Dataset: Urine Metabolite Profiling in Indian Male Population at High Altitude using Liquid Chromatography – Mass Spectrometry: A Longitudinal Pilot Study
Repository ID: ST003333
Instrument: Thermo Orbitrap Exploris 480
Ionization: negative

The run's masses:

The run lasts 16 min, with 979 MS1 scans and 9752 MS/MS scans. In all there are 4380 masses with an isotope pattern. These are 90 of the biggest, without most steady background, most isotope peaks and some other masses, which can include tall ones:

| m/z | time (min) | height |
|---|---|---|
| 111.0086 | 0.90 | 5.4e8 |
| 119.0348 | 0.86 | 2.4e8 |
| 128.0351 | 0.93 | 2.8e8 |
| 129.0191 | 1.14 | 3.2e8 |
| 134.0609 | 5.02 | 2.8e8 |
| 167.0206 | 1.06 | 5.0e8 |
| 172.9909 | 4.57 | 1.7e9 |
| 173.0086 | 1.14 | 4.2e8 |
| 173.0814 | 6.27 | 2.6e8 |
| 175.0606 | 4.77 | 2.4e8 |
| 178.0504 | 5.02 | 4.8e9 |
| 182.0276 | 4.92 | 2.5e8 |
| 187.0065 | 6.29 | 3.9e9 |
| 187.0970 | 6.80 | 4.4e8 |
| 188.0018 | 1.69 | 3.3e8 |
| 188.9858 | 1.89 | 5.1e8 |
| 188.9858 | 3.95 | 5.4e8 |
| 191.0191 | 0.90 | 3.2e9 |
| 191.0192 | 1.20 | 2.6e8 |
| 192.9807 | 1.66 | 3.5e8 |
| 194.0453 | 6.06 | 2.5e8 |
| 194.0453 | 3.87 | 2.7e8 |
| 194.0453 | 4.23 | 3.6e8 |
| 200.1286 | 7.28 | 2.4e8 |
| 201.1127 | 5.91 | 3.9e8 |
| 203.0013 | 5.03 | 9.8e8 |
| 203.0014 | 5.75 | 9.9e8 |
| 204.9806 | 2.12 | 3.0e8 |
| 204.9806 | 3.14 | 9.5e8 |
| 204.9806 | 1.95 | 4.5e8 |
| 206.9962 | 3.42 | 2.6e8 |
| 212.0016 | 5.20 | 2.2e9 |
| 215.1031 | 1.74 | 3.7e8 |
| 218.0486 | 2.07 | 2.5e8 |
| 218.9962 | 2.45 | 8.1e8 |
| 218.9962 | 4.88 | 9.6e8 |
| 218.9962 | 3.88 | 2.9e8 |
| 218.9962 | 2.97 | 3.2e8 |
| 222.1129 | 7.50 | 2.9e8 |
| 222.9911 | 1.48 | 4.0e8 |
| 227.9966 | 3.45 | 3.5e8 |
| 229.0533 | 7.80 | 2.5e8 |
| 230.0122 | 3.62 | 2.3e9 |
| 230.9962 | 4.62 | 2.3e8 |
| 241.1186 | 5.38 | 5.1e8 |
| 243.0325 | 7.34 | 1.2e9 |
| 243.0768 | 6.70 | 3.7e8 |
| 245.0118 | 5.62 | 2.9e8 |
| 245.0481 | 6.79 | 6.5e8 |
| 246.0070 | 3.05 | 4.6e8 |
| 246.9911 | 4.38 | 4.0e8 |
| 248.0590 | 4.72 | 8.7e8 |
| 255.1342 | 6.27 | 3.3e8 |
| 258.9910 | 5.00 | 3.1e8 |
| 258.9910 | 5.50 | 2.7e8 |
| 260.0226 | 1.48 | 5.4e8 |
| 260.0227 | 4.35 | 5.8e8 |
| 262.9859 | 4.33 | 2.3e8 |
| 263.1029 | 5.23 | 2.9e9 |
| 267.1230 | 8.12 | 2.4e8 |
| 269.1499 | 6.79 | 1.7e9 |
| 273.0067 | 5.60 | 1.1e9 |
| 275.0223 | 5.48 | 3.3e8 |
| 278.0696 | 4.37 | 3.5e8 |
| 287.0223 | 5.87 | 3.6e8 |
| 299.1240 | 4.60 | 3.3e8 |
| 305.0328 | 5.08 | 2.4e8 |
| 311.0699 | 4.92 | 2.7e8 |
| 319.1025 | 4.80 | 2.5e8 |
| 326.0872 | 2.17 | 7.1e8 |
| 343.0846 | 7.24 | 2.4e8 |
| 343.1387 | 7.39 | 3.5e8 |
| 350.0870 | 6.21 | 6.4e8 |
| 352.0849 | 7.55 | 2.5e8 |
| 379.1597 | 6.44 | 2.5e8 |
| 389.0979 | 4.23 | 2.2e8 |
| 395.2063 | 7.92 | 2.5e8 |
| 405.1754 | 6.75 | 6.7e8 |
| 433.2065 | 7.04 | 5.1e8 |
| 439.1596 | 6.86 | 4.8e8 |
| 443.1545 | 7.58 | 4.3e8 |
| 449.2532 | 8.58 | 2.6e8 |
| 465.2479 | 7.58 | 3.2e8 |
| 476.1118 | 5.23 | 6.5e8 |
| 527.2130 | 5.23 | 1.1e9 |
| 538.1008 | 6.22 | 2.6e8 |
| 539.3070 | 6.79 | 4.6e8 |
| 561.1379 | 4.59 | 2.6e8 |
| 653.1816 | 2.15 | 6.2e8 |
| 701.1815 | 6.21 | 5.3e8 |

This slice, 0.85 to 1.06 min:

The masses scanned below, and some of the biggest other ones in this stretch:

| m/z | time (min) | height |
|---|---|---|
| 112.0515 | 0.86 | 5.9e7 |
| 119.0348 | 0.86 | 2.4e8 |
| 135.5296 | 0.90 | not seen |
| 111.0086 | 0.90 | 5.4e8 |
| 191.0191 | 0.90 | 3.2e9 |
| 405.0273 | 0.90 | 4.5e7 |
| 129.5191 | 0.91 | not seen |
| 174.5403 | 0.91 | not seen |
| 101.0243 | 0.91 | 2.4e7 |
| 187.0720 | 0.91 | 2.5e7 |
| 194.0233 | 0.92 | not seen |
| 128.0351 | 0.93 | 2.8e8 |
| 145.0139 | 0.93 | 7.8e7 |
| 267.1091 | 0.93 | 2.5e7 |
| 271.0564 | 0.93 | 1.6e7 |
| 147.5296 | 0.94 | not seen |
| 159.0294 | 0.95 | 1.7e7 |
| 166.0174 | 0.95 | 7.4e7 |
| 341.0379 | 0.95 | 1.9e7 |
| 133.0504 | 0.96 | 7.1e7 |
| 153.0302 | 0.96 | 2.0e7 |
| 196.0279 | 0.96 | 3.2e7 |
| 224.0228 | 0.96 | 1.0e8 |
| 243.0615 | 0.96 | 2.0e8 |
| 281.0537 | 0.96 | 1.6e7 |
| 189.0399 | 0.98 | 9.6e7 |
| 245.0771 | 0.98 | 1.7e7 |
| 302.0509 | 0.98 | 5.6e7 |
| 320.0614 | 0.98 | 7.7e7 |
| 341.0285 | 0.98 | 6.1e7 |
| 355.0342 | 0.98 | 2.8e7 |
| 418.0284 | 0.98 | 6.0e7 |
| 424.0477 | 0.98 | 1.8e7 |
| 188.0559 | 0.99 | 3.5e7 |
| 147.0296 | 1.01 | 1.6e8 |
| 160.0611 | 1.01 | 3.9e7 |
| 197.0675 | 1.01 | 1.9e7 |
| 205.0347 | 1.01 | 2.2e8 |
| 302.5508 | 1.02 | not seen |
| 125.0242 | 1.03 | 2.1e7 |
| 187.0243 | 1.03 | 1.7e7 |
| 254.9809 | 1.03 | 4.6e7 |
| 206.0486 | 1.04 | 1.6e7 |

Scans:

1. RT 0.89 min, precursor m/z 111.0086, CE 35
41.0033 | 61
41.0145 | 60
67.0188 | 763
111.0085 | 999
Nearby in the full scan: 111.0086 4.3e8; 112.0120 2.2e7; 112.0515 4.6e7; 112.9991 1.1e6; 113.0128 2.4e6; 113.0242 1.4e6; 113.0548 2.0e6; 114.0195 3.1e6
Ion formula C5H3O3-; adduct and structure open. Confidence 1.00.
Annotated peaks: 41.0033 C2HO-; 67.0188 C4H3O-; 111.0085 precursor
Ranked candidates for C5H4O3 [M-H]-: 0.07 3-Furoic acid, O=C(O)c1ccoc1; 0.07 2-Furoic acid, O=C(O)c1ccco1; 0.03 Itaconic anhydride, C=C1CC(=O)OC1=O; 0.83 none of these

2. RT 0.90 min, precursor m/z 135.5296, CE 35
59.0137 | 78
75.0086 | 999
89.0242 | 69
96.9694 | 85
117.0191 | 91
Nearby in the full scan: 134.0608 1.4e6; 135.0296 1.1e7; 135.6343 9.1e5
No confident match or formula.

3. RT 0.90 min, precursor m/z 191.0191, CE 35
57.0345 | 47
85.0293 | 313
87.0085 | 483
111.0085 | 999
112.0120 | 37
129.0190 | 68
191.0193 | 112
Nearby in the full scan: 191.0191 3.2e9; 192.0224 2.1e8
Citric acid, C6H8O7, [M-H]-, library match (level 2). SMILES O=C(O)CC(O)(CC(=O)O)C(=O)O.
Annotated peaks: 57.0345 C3H5O-; 85.0293 C4H5O2-; 87.0085 C3H3O3-; 111.0085 C5H3O3-; 129.0190 C5H5O4-; 191.0193 precursor

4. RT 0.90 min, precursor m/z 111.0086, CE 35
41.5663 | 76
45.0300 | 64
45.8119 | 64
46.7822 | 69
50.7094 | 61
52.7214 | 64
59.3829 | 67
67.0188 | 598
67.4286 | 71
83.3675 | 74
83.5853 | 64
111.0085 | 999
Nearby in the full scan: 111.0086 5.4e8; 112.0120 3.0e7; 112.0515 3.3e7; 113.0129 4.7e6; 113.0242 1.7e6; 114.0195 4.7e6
Appears at about the same time as scan 3, which has this ion among its fragments, so it may be a piece broken off in the ion source. Without that clue: Ion formula C5H3O3-; adduct and structure open. A better scan would help confirm this.

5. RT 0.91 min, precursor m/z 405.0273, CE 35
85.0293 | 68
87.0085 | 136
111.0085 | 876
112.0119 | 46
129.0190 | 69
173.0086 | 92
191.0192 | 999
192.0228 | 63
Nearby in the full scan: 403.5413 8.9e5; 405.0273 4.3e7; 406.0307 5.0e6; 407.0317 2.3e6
Comes out with scan 3, and together they fit one molecule, C6H8O7, as [M-H]- there and [2M+Na-2H]- here. From this scan alone: Ranked ion formulas (unconfirmed): C18H13O9S-, score 0.77. The first would be C18H14O9S as [M-H]-. Assuming C18H13O9S-: assigned ions: 191.0192 C6H7O7-, 173.0086 C6H5O6-, 129.0190 C5H5O4-, 111.0085 C5H3O3-, 87.0085 C3H3O3-, 85.0293 C4H5O2-.

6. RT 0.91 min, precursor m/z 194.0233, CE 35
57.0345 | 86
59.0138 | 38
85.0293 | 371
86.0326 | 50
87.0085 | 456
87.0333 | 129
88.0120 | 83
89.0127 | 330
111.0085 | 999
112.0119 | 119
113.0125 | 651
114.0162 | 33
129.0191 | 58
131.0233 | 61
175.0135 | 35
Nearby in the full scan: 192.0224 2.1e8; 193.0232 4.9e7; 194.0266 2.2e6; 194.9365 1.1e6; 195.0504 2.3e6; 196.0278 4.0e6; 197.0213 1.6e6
Small ions: 129.0191 C5H5O4-, 87.0085 C3H3O3-, 85.0293 C4H5O2-, 57.0345 C3H5O-.

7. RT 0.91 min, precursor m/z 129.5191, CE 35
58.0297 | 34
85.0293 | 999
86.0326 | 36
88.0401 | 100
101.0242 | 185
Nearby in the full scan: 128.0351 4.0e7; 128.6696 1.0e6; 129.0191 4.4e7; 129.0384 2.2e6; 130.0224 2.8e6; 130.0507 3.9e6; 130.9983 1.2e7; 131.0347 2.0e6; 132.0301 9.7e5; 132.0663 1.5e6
No annotation.

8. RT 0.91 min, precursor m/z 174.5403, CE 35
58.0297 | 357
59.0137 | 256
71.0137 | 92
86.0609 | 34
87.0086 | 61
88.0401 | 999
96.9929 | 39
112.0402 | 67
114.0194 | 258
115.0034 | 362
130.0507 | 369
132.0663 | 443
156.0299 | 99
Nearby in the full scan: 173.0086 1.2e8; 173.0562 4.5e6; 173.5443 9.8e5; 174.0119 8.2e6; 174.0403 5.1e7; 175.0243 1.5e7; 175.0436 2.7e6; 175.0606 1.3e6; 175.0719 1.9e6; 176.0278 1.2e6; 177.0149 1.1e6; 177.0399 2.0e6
No annotation.

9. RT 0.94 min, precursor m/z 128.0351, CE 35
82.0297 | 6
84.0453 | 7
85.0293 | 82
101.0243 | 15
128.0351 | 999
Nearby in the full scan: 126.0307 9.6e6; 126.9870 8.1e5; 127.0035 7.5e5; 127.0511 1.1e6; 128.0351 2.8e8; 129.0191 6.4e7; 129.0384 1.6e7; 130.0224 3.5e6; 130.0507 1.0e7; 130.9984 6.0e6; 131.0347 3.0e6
Ion formula C5H6NO3-; adduct and structure open. Confidence 1.00.
Annotated peaks: 82.0297 C4H4NO-; 84.0453 C4H6NO-; 85.0293 C4H5O2-; 101.0243 C4H5O3-; 128.0351 precursor

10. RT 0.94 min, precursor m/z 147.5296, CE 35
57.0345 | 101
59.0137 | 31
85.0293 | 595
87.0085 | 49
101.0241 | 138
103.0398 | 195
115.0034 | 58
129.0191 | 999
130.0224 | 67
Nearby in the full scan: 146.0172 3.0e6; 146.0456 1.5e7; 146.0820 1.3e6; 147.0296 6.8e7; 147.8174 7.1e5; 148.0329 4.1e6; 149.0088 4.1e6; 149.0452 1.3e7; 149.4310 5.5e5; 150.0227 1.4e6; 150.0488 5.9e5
Unassigned.

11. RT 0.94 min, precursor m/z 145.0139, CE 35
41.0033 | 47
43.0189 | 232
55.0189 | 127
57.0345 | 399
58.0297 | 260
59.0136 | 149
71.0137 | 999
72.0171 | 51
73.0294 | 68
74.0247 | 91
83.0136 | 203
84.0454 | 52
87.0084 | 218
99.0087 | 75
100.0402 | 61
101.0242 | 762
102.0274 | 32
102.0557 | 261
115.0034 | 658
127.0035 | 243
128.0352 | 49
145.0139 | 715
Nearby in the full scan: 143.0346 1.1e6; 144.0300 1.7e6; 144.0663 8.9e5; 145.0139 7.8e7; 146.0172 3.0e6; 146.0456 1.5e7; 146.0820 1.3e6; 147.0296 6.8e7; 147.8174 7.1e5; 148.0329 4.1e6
Ion formula C5H5O5-; adduct and structure open. Confidence 1.00.
Annotated peaks: 41.0033 C2HO-; 43.0189 C2H3O-; 55.0189 C3H3O-; 57.0345 C3H5O-; 59.0136 C2H3O2-; 71.0137 C3H3O2-; 73.0294 C3H5O2-; 83.0136 C4H3O2-; 87.0084 C3H3O3-; 99.0087 C4H3O3-; 101.0242 C4H5O3-; 115.0034 C4H3O4-; 127.0035 C5H3O4-; 145.0139 precursor

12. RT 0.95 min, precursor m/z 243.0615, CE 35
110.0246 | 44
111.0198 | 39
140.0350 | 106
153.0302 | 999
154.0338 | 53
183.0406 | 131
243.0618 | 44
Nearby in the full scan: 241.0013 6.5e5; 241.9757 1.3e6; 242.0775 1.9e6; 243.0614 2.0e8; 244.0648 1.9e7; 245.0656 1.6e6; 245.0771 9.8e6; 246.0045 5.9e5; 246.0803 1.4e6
[M-H]-, C9H12N2O6, O=c1[nH]cc(C2OC(CO)C(O)C2O)c(=O)[nH]1, Pseudouridine [level 2] Regioisomers cannot be ruled out by MS2.
Annotated peaks: 110.0246 C5H4NO2-; 111.0198 C4H3N2O2- (*c1c[nH]c(=O)[nH]c1=O); 140.0350 C6H6NO3-; 153.0302 C6H5N2O3-; 183.0406 C7H7N2O4-; 243.0618 precursor

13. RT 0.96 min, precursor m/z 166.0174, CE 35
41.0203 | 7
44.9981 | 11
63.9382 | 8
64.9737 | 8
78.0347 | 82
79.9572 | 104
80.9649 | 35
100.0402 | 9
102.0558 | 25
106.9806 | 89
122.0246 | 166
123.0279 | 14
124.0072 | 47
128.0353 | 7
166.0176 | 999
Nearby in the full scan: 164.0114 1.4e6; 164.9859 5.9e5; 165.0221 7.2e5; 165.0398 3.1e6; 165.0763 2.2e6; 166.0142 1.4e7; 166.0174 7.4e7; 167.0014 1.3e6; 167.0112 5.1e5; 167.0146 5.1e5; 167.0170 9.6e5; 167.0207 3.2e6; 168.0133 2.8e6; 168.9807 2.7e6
Ion formula C4H8NO4S-; adduct and structure open. Confidence 1.00. Likely class: Organic sulfonic acids and derivatives.
Annotated peaks: 44.9981 CHO2-; 80.9649 HO3S-; 100.0402 C4H6NO2-; 102.0558 C4H8NO2-; 106.9806 C2H3O3S-; 124.0072 C2H6NO3S-; 166.0176 precursor

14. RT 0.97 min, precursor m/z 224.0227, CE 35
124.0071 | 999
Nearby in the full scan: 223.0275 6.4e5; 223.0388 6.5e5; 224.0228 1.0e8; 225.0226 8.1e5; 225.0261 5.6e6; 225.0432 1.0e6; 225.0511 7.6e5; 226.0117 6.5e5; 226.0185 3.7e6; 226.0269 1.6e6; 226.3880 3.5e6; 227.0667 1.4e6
C6H10NO6S-; most likely C6H11NO6S as [M-H]-. No structure assigned. Confidence 1.00. Likely class: Fatty Acyls.
Annotated peaks: 124.0071 C2H6NO3S-
Ranked candidates for C6H11NO6S [M-H]-: 0.49 succinoyltaurine, O=C(O)CCC(=O)NCCS(=O)(=O)O; 0.51 none of these

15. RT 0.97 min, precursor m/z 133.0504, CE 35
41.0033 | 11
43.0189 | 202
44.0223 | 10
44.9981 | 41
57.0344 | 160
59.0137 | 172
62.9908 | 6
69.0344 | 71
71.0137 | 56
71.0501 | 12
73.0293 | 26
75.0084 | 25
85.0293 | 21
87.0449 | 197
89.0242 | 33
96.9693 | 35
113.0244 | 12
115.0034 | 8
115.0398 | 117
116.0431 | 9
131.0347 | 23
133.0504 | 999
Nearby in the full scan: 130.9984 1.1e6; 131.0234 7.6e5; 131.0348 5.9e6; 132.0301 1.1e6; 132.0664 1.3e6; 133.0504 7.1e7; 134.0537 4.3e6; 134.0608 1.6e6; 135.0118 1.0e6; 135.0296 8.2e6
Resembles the [M-H]- spectrum of Mevalonate (CC(O)(CCO)CC(=O)O, m/z 147.0663); the precursor differs by -CH2. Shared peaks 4, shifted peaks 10. Likely C5H10O4, observed as [M-H]-. Suggests one CH2 fewer (demethylated form or lower homolog). The link is tentative.
Annotated peaks: 43.0189 C2H3O-; 44.9981 CHO2-; 57.0344 C3H5O-; 59.0137 C2H3O2-; 69.0344 C4H5O-; 71.0137 C3H3O2-; 71.0501 C4H7O-; 73.0293 C3H5O2-; 75.0084 C2H3O3-; 85.0293 C4H5O2-; 87.0449 C4H7O2-; 115.0398 C5H7O3-; 133.0504 precursor

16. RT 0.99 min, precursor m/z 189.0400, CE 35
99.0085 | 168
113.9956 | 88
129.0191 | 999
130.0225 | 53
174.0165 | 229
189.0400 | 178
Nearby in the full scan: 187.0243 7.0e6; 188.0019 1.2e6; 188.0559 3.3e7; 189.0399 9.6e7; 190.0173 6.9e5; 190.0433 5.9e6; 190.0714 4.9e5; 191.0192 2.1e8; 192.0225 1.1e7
Ion formula C7H9O6-; adduct and structure open. Confidence 1.00.
Annotated peaks: 99.0085 C4H3O3-; 129.0191 C5H5O4-; 174.0165 C6H6O6-•; 189.0400 precursor

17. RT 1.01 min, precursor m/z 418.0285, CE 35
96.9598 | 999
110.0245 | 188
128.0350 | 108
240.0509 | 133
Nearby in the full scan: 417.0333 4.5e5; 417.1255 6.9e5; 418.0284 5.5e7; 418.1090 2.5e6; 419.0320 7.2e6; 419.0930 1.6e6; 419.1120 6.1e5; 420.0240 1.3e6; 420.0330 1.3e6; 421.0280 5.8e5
C11H16NO14S-; most likely C11H17NO14S as [M-H]-. No structure assigned. Confidence 0.79.
Annotated peaks: 96.9598 HO4S-; 110.0245 C5H4NO2-; 128.0350 C5H6NO3-; 240.0509 C10H10NO6-
Ranked candidates for C11H17NO14S [M-H]-: 0.08 O=C(O)CCC(NC(=O)C(O)C(OS(=O)(=O)O)C(O)C(O)C(=O)O)C(=O)O (in silico); 0.06 O=C(O)CCC(NC(=O)C(O)C(O)C(OS(=O)(=O)O)C(O)C(=O)O)C(=O)O (in silico); 0.04 O=C(O)CCC(NC(=O)C(OS(=O)(=O)O)C(O)C(O)C(O)C(=O)O)C(=O)O (in silico); 0.82 none of these

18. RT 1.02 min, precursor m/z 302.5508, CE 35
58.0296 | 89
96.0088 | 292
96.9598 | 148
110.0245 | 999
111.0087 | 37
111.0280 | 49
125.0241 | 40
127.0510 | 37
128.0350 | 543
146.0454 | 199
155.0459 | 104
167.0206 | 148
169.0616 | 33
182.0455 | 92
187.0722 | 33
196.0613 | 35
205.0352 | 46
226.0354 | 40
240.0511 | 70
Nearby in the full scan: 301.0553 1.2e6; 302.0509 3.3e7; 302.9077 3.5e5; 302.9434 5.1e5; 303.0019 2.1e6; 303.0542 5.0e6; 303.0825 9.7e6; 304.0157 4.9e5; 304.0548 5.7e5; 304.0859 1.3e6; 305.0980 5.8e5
Small ions: 96.0088 C4H2NO2-, 58.0296 C2H4NO-.

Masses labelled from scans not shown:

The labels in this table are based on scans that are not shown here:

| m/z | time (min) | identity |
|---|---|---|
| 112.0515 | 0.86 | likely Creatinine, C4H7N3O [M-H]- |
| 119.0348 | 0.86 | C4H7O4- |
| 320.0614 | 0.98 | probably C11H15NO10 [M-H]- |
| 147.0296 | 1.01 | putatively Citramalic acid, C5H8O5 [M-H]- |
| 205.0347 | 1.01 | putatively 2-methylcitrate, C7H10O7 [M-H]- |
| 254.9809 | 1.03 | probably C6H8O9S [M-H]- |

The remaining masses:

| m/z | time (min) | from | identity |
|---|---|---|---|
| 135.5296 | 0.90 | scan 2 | unassigned |
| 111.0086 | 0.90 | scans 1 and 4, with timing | C5H3O3-, probably an in-source fragment of the molecule that gives 191.0191 (putatively Citric acid) |
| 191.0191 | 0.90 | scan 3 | putatively Citric acid, C6H8O7 [M-H]- |
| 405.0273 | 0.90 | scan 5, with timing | probably [2M+Na-2H]- of the molecule that gives 191.0191 (putatively Citric acid) |
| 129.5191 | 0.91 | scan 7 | unassigned |
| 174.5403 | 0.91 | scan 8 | unassigned |
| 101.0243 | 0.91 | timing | probably an in-source fragment of the molecule that gives 145.0139 (C5H5O5-) |
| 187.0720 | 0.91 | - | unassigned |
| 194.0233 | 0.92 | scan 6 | unassigned |
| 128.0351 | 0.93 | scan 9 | C5H6NO3- |
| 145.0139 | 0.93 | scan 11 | C5H5O5- |
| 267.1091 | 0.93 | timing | probably [2M-H]- of the molecule that gives 133.0504 (C5H10O4) |
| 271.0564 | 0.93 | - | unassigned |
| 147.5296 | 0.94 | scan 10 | unassigned |
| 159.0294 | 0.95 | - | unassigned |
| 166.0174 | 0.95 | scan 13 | C4H8NO4S- |
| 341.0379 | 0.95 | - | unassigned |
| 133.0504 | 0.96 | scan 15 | probably C5H10O4 [M-H]- |
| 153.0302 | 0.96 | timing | probably an in-source fragment of the molecule that gives 243.0615 (putatively Pseudouridine) |
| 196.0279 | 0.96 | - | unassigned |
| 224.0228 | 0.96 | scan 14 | probably C6H11NO6S [M-H]- |
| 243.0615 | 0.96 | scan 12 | putatively Pseudouridine, C9H12N2O6 [M-H]- |
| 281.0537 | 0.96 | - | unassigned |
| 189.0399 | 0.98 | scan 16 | C7H9O6- |
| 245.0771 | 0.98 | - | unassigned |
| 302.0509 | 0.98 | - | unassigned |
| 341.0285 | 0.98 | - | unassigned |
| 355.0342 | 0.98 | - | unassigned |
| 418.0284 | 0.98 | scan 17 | probably C11H17NO14S [M-H]- |
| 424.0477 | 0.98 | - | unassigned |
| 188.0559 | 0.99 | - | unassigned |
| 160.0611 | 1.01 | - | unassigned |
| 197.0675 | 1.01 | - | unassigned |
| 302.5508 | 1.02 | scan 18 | unassigned |
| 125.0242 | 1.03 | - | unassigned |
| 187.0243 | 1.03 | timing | probably [M-H-H2O]- of the molecule that gives 205.0347 (putatively 2-methylcitrate) |
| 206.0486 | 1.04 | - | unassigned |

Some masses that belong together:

- At 0.90 min, 3 masses probably come from one molecule, putatively Citric acid (C6H8O7): 191.0191 [M-H]-, 405.0273 [2M+Na-2H]- and 111.0086 fragment.
- At 0.96 min, 2 masses probably come from one molecule, putatively Pseudouridine (C9H12N2O6): 243.0615 [M-H]- and 153.0302 fragment.
- At 0.96 min, 2 masses probably come from one molecule, C5H10O4: 133.0504 [M-H]- and 267.1091 [2M-H]-.
- At 1.01 min, 2 masses probably come from one molecule, putatively 2-methylcitrate (C7H10O7): 205.0347 [M-H]- and 187.0243 [M-H-H2O]-.